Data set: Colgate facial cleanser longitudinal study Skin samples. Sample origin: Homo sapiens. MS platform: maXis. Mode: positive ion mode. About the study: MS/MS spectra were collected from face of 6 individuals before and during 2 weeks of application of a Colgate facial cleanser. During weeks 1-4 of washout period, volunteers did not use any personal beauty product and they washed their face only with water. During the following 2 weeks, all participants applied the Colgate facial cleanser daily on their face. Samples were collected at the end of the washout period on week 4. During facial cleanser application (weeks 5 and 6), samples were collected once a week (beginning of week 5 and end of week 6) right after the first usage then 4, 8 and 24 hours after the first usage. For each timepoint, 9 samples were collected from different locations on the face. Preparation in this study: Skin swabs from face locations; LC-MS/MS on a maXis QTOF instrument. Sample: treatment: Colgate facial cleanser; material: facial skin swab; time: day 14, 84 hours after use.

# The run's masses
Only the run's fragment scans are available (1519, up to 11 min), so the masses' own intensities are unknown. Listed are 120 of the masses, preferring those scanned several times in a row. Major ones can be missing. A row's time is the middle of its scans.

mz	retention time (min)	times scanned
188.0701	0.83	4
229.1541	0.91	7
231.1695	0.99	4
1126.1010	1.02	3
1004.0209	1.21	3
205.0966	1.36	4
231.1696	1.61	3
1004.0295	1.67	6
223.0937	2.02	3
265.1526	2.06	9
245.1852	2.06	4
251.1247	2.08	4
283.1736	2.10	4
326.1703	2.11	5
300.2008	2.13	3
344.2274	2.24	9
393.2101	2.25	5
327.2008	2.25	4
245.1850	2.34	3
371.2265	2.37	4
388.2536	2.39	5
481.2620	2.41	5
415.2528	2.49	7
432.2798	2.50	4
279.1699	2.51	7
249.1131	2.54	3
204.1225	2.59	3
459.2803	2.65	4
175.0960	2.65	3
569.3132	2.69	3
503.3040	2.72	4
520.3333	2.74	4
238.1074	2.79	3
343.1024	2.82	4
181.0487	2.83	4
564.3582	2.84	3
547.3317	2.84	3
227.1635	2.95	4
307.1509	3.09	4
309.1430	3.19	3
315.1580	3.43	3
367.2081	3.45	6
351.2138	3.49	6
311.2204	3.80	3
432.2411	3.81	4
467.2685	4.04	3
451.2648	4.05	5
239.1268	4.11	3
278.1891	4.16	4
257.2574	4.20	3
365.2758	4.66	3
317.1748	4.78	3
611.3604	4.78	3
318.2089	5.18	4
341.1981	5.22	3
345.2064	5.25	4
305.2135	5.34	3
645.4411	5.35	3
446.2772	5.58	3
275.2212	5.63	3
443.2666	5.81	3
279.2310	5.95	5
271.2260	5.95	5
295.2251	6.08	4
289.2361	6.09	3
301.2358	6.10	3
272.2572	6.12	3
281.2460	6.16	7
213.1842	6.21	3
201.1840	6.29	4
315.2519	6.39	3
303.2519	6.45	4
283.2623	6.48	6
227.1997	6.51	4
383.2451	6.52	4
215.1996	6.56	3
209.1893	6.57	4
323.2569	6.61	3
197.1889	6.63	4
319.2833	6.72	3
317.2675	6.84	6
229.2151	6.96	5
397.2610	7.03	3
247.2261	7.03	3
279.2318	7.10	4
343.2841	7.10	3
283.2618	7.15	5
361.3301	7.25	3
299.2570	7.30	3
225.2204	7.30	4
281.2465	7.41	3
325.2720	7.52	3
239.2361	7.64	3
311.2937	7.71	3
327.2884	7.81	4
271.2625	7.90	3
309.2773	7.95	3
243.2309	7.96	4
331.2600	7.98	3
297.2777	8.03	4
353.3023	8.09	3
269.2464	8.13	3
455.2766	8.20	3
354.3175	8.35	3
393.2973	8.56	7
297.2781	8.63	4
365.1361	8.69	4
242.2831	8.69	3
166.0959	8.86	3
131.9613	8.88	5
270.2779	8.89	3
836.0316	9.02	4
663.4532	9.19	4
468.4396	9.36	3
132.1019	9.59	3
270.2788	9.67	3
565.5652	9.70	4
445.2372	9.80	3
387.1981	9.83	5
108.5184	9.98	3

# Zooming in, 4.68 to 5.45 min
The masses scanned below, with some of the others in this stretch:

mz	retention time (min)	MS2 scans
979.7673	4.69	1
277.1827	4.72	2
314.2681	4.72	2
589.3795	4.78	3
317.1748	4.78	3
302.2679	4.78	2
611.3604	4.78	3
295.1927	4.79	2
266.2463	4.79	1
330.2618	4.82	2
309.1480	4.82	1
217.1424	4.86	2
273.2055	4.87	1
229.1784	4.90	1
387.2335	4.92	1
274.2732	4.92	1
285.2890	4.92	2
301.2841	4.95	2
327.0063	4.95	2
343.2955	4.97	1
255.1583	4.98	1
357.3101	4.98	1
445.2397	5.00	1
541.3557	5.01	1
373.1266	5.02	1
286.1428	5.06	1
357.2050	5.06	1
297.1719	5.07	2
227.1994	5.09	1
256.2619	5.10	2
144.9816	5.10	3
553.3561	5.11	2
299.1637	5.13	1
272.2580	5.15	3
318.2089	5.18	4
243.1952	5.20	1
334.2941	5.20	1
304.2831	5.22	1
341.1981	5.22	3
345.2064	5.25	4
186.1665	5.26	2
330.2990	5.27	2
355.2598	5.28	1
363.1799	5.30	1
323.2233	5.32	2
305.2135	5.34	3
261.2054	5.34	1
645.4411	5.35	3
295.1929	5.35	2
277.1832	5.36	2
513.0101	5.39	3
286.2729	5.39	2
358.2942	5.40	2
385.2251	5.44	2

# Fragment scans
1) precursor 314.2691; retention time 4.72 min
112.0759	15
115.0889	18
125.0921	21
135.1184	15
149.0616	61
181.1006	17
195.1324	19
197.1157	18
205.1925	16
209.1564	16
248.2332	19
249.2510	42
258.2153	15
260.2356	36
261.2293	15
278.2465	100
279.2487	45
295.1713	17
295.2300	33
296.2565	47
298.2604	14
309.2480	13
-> Ion formula C18H36NO3+; adduct and structure open. Much of the strong signal is not assigned to this ion.

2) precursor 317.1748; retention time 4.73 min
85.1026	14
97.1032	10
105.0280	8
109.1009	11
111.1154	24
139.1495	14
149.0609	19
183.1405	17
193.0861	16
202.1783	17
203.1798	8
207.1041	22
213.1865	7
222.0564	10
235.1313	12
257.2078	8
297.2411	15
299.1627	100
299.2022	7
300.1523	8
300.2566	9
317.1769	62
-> Tentative composition C14H30NaO4S+. This ion alone may not settle the call. (p = 0.85).
Annotated peaks: 109.1009 C8H13+; 111.1154 C8H15+; 207.1041 C9H19O3S+; 299.1627 C14H28NaO3S+ (loss of H2O); 317.1769 C14H30NaO4S+ precursor

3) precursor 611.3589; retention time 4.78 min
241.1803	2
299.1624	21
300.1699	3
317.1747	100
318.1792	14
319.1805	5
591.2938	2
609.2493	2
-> Tentative composition C28H60NaO8S2+. (p = 0.67)

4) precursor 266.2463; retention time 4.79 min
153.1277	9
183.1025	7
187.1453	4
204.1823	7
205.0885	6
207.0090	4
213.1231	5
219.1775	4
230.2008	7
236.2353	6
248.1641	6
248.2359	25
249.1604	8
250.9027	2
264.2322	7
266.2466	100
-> Tentative composition C17H32NO+.

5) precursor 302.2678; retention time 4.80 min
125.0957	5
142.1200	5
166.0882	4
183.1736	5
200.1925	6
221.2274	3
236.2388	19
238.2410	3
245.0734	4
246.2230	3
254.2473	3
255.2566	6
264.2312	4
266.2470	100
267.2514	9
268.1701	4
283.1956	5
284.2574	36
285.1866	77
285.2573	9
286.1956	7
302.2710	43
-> C17H36NO3+; most likely C17H35NO3 as [M+H]+. No structure assigned. (p = 0.77).
Annotated peaks: 125.0957 C8H13O+; 183.1736 C12H23O+; 266.2470 C17H32NO+ (loss of 2 H2O); 284.2574 C17H34NO2+ (loss of H2O); 302.2710 C17H36NO3+ precursor

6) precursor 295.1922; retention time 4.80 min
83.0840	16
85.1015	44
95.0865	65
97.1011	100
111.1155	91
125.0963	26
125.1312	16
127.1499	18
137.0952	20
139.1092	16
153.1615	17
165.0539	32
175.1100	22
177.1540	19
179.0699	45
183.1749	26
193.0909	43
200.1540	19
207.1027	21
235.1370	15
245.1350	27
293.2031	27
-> Tentative composition C14H31O4S+. (p = 0.69).
Candidates for C14H30O4S [M+H]+, with the chance of each: sodium-tetradecyl-sulfate, CCCCC(CC)CCC(CC(C)C)OS(=O)(=O)O: 0.20; 10-hydroxytetradecane-4-sulfonic acid, CCCCC(O)CCCCCC(CCC)S(=O)(=O)O: 0.03; none of these: 0.77
Annotated peaks: 83.0840 C6H11+; 85.1015 C6H13+; 95.0865 C7H11+; 97.1011 C7H13+; 111.1155 C8H15+; 125.0963 C8H13O+; 125.1312 C9H17+; 137.0952 C9H13O+; 183.1749 C12H23O+; 235.1370 C11H23O3S+ (loss of C3H8O)

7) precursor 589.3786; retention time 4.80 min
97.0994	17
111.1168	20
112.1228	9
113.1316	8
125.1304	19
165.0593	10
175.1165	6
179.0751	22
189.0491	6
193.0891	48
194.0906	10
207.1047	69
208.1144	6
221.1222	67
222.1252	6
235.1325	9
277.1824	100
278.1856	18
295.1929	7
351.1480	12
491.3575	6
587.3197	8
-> Tentative composition C28H61O8S2+. This ion alone may not settle the call. (p = 0.71).
Annotated peaks: 111.1168 C8H15+; 113.1316 C8H17+; 193.0891 C8H17O3S+; 207.1047 C9H19O3S+; 235.1325 C14H19O3+; 277.1824 C14H29O3S+; 295.1929 C14H31O4S+; 491.3575 C27H55O3S2+

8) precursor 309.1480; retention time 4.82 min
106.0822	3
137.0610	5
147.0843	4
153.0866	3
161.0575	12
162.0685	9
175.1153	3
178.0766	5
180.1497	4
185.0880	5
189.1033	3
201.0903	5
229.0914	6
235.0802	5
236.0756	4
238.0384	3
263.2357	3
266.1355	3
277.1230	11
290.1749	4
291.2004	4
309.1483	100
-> Tentative composition C20H21O3+.

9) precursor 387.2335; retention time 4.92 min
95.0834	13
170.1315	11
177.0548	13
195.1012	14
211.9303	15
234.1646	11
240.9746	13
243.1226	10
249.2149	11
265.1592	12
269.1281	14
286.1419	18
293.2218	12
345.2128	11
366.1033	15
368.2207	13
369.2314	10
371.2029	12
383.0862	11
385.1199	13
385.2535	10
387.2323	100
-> Ion formula C18H36NaO7+; adduct and structure open. This ion alone may not settle the call.

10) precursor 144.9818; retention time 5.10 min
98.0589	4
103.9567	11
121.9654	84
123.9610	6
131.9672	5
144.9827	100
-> Likely inorganic or metal-containing ion. (p = 0.80)

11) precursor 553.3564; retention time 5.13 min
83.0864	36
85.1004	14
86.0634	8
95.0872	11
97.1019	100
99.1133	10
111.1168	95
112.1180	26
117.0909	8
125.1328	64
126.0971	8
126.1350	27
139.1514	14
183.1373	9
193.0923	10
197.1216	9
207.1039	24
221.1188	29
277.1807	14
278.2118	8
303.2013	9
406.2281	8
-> Low-mass fragments fit 125.1328 C9H17+, 111.1168 C8H15+, 97.1019 C7H13+, 85.1004 C6H13+, 83.0864 C6H11+. No formula scored well. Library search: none.

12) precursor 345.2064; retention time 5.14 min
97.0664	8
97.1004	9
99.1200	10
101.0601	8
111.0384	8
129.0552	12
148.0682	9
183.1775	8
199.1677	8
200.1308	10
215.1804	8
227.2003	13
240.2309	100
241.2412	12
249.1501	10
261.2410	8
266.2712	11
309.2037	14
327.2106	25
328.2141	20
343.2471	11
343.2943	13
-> Tentative composition C21H29O4+. A better scan would help confirm this. Much of the strong signal is not assigned to this ion.

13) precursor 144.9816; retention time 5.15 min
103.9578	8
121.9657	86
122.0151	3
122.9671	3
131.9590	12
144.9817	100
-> Likely inorganic or metal-containing ion. (p = 0.80)

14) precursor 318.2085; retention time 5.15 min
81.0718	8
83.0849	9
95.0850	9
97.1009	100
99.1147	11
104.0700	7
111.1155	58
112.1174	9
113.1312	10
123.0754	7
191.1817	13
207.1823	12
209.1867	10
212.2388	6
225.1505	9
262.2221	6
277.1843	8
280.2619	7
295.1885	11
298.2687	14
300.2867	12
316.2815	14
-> Tentative composition C16H32NO3S+. (p = 0.65).
Annotated peaks: 83.0849 C6H11+; 95.0850 C7H11+; 97.1009 C7H13+; 104.0700 C4H10NO2+; 111.1155 C8H15+; 113.1312 C8H17+; 277.1843 C14H29O3S+ (loss of C2H3N)

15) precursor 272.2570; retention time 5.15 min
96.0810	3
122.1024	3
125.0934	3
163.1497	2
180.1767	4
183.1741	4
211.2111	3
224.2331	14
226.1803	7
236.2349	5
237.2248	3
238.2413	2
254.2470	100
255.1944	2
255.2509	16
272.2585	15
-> C16H34NO2+; most likely C16H33NO2 as [M+H]+. No structure assigned. A better scan would help confirm this. (p = 0.90).
Annotated peaks: 183.1741 C12H23O+ (loss of C4H11NO); 236.2349 C16H30N+ (loss of 2 H2O); 254.2470 C16H32NO+ (loss of H2O); 272.2585 C16H34NO2+ precursor

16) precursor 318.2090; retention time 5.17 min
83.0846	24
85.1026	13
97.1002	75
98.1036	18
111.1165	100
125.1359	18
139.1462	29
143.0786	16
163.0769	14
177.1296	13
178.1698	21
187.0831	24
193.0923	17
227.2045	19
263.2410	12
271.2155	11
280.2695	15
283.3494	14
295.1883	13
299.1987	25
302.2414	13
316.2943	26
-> C16H32NO3S+; most likely C16H31NO3S as [M+H]+. No structure assigned.

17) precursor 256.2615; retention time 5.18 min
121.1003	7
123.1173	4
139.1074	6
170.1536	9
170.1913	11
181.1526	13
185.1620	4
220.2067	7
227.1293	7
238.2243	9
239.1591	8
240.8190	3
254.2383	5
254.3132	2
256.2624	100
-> No formula scored well. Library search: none.

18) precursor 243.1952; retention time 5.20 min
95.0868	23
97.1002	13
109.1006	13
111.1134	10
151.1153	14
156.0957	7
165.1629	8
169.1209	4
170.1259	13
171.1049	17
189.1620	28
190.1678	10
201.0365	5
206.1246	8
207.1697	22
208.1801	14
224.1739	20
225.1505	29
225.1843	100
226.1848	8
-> C14H27O3+; most likely C14H26O3 as [M+H]+. No structure assigned. (p = 0.93).
Candidates for C14H26O3 [M+H]+, with the chance of each: 6-Ketomyristic acid, CCCCCCCCC(=O)CCCCC(=O)O: 0.14; 3-oxotetradecanoic acid, CCCCCCCCCCCC(=O)CC(=O)O: 0.08; 5-decyl-4-hydroxyoxolan-2-one, CCCCCCCCCCC1OC(=O)CC1O: 0.08; none of these: 0.70
Annotated peaks: 97.1002 C7H13+; 109.1006 C8H13+; 165.1629 C12H21+ (loss of C2H6O3); 169.1209 C10H17O2+ (loss of C4H10O); 189.1620 C14H21+ (loss of 3 H2O); 225.1843 C14H25O2+ (loss of H2O)

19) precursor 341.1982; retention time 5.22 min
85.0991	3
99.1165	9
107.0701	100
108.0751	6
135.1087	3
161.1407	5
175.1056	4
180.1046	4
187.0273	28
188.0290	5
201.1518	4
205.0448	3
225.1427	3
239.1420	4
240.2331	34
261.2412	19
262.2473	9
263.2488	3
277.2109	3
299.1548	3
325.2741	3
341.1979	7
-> Tentatively 2-(2-undecoxyethoxy)ethyl hydrogen sulfate, CCCCCCCCCCCOCCOCCOS(=O)(=O)O or a related isomer (C15H32O6S, [M+H]+). (p = 0.62). Class: Organic sulfuric acids and derivatives. A better scan would help confirm this.
Annotated peaks: 99.1165 C7H15+; 107.0701 C4H11O3+; 187.0273 C4H11O6S+; 261.2412 C15H33O3+ (loss of SO3); 341.1979 C15H33O6S+ precursor

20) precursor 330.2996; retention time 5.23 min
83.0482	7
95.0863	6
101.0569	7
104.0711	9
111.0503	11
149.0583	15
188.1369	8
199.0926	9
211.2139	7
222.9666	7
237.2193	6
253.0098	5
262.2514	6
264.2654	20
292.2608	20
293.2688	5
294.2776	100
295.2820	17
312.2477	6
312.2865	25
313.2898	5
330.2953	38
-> C19H40NO3+; most likely C19H39NO3 as [M+H]+. No structure assigned. (p = 0.88).
Annotated peaks: 83.0482 C5H7O+; 95.0863 C7H11+; 104.0711 C4H10NO2+; 237.2193 C16H29O+; 262.2514 C18H32N+; 294.2776 C19H36NO+ (loss of 2 H2O); 312.2865 C19H38NO2+ (loss of H2O)

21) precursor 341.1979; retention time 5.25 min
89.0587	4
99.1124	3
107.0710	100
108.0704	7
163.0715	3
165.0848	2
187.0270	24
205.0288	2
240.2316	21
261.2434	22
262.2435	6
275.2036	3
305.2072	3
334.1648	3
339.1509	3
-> Tentatively 2-(2-undecoxyethoxy)ethyl hydrogen sulfate, CCCCCCCCCCCOCCOCCOS(=O)(=O)O or a related isomer (C15H32O6S, [M+H]+). (p = 0.58).
Annotated peaks: 107.0710 C4H11O3+; 187.0270 C4H11O6S+; 261.2434 C15H33O3+ (loss of SO3)

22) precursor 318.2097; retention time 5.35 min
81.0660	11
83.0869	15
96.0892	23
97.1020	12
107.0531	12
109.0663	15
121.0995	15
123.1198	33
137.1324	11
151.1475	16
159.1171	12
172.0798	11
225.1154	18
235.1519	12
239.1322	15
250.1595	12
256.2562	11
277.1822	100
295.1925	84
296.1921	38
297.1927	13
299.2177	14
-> Tentative composition C16H32NO3S+. A better scan would help confirm this. Much of the strong signal is not assigned to this ion.

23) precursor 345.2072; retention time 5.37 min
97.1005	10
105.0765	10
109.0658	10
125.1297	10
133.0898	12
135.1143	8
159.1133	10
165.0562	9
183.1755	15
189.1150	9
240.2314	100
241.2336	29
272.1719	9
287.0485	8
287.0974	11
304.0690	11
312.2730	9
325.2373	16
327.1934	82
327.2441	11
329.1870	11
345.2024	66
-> Ion formula C21H29O4+; adduct and structure open. A better scan would help confirm this.

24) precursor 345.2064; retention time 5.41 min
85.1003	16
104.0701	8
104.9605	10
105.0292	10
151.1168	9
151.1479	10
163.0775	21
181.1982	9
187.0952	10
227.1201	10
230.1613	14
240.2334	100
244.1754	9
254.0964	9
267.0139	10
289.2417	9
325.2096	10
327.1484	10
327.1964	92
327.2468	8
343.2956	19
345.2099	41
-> Tentative composition C21H29O4+.

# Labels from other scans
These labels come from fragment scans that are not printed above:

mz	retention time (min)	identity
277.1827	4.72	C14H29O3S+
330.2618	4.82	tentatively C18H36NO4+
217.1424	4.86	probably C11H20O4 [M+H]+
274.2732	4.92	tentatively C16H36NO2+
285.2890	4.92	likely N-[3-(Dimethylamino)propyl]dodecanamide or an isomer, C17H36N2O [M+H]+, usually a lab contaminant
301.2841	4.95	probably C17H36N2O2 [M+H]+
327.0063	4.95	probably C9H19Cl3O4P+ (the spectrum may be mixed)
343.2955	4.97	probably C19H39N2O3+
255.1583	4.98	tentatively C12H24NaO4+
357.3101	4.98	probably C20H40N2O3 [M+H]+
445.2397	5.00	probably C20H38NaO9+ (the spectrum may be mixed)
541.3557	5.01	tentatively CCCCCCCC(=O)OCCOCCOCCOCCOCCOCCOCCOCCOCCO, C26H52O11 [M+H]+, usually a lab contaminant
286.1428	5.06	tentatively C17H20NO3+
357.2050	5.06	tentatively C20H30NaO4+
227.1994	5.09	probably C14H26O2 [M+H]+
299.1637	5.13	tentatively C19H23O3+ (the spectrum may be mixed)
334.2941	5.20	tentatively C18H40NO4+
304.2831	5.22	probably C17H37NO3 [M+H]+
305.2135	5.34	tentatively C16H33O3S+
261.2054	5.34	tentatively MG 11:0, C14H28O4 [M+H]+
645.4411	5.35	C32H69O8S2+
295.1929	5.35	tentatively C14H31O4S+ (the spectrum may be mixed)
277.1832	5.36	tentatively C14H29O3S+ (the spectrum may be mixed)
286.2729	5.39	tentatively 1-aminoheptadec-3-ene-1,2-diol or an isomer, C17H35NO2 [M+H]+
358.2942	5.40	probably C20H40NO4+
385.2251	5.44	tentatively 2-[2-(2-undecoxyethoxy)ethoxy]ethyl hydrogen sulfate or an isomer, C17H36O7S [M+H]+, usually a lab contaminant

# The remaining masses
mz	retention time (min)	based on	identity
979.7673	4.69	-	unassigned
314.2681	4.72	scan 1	probably C18H36NO3+ (the spectrum may be mixed)
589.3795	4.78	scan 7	tentatively C28H61O8S2+
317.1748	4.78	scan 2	tentatively C14H30NaO4S+
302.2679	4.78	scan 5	probably C17H35NO3 [M+H]+
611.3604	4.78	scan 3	tentatively C28H60NaO8S2+
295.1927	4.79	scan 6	tentatively C14H31O4S+
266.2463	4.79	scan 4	tentatively C17H32NO+
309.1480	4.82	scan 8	tentatively C20H21O3+
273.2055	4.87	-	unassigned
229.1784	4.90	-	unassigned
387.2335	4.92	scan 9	probably C18H36NaO7+
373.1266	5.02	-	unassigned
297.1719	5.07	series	probably an ethoxylated polymer, one of a series 44.026 Da apart in neutral mass
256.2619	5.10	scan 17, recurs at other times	unassigned (perhaps background, or a peak's tail)
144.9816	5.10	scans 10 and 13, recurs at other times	probably an inorganic or metal-containing ion (perhaps background, or a peak's tail)
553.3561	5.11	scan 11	unassigned
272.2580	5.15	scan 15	probably C16H33NO2 [M+H]+
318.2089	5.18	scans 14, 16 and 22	probably C16H31NO3S [M+H]+
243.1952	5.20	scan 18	probably C14H26O3 [M+H]+
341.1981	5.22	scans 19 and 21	tentatively 2-(2-undecoxyethoxy)ethyl hydrogen sulfate or an isomer, C15H32O6S [M+H]+, usually a lab contaminant
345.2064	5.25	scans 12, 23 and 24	tentatively C21H29O4+ (the spectrum may be mixed)
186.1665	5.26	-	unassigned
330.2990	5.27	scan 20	probably C19H39NO3 [M+H]+
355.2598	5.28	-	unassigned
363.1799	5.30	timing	probably [M+Na]+ of the molecule that gives 341.1981 (tentatively 2-(2-undecoxyethoxy)ethyl hydrogen sulfate or an isomer), usually a lab contaminant
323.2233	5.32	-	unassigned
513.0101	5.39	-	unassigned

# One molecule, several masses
- At 5.22 min, 2 masses probably come from one molecule, tentatively 2-(2-undecoxyethoxy)ethyl hydrogen sulfate or an isomer (C15H32O6S), usually a lab contaminant: 341.1981 [M+H]+ and 363.1799 [M+Na]+.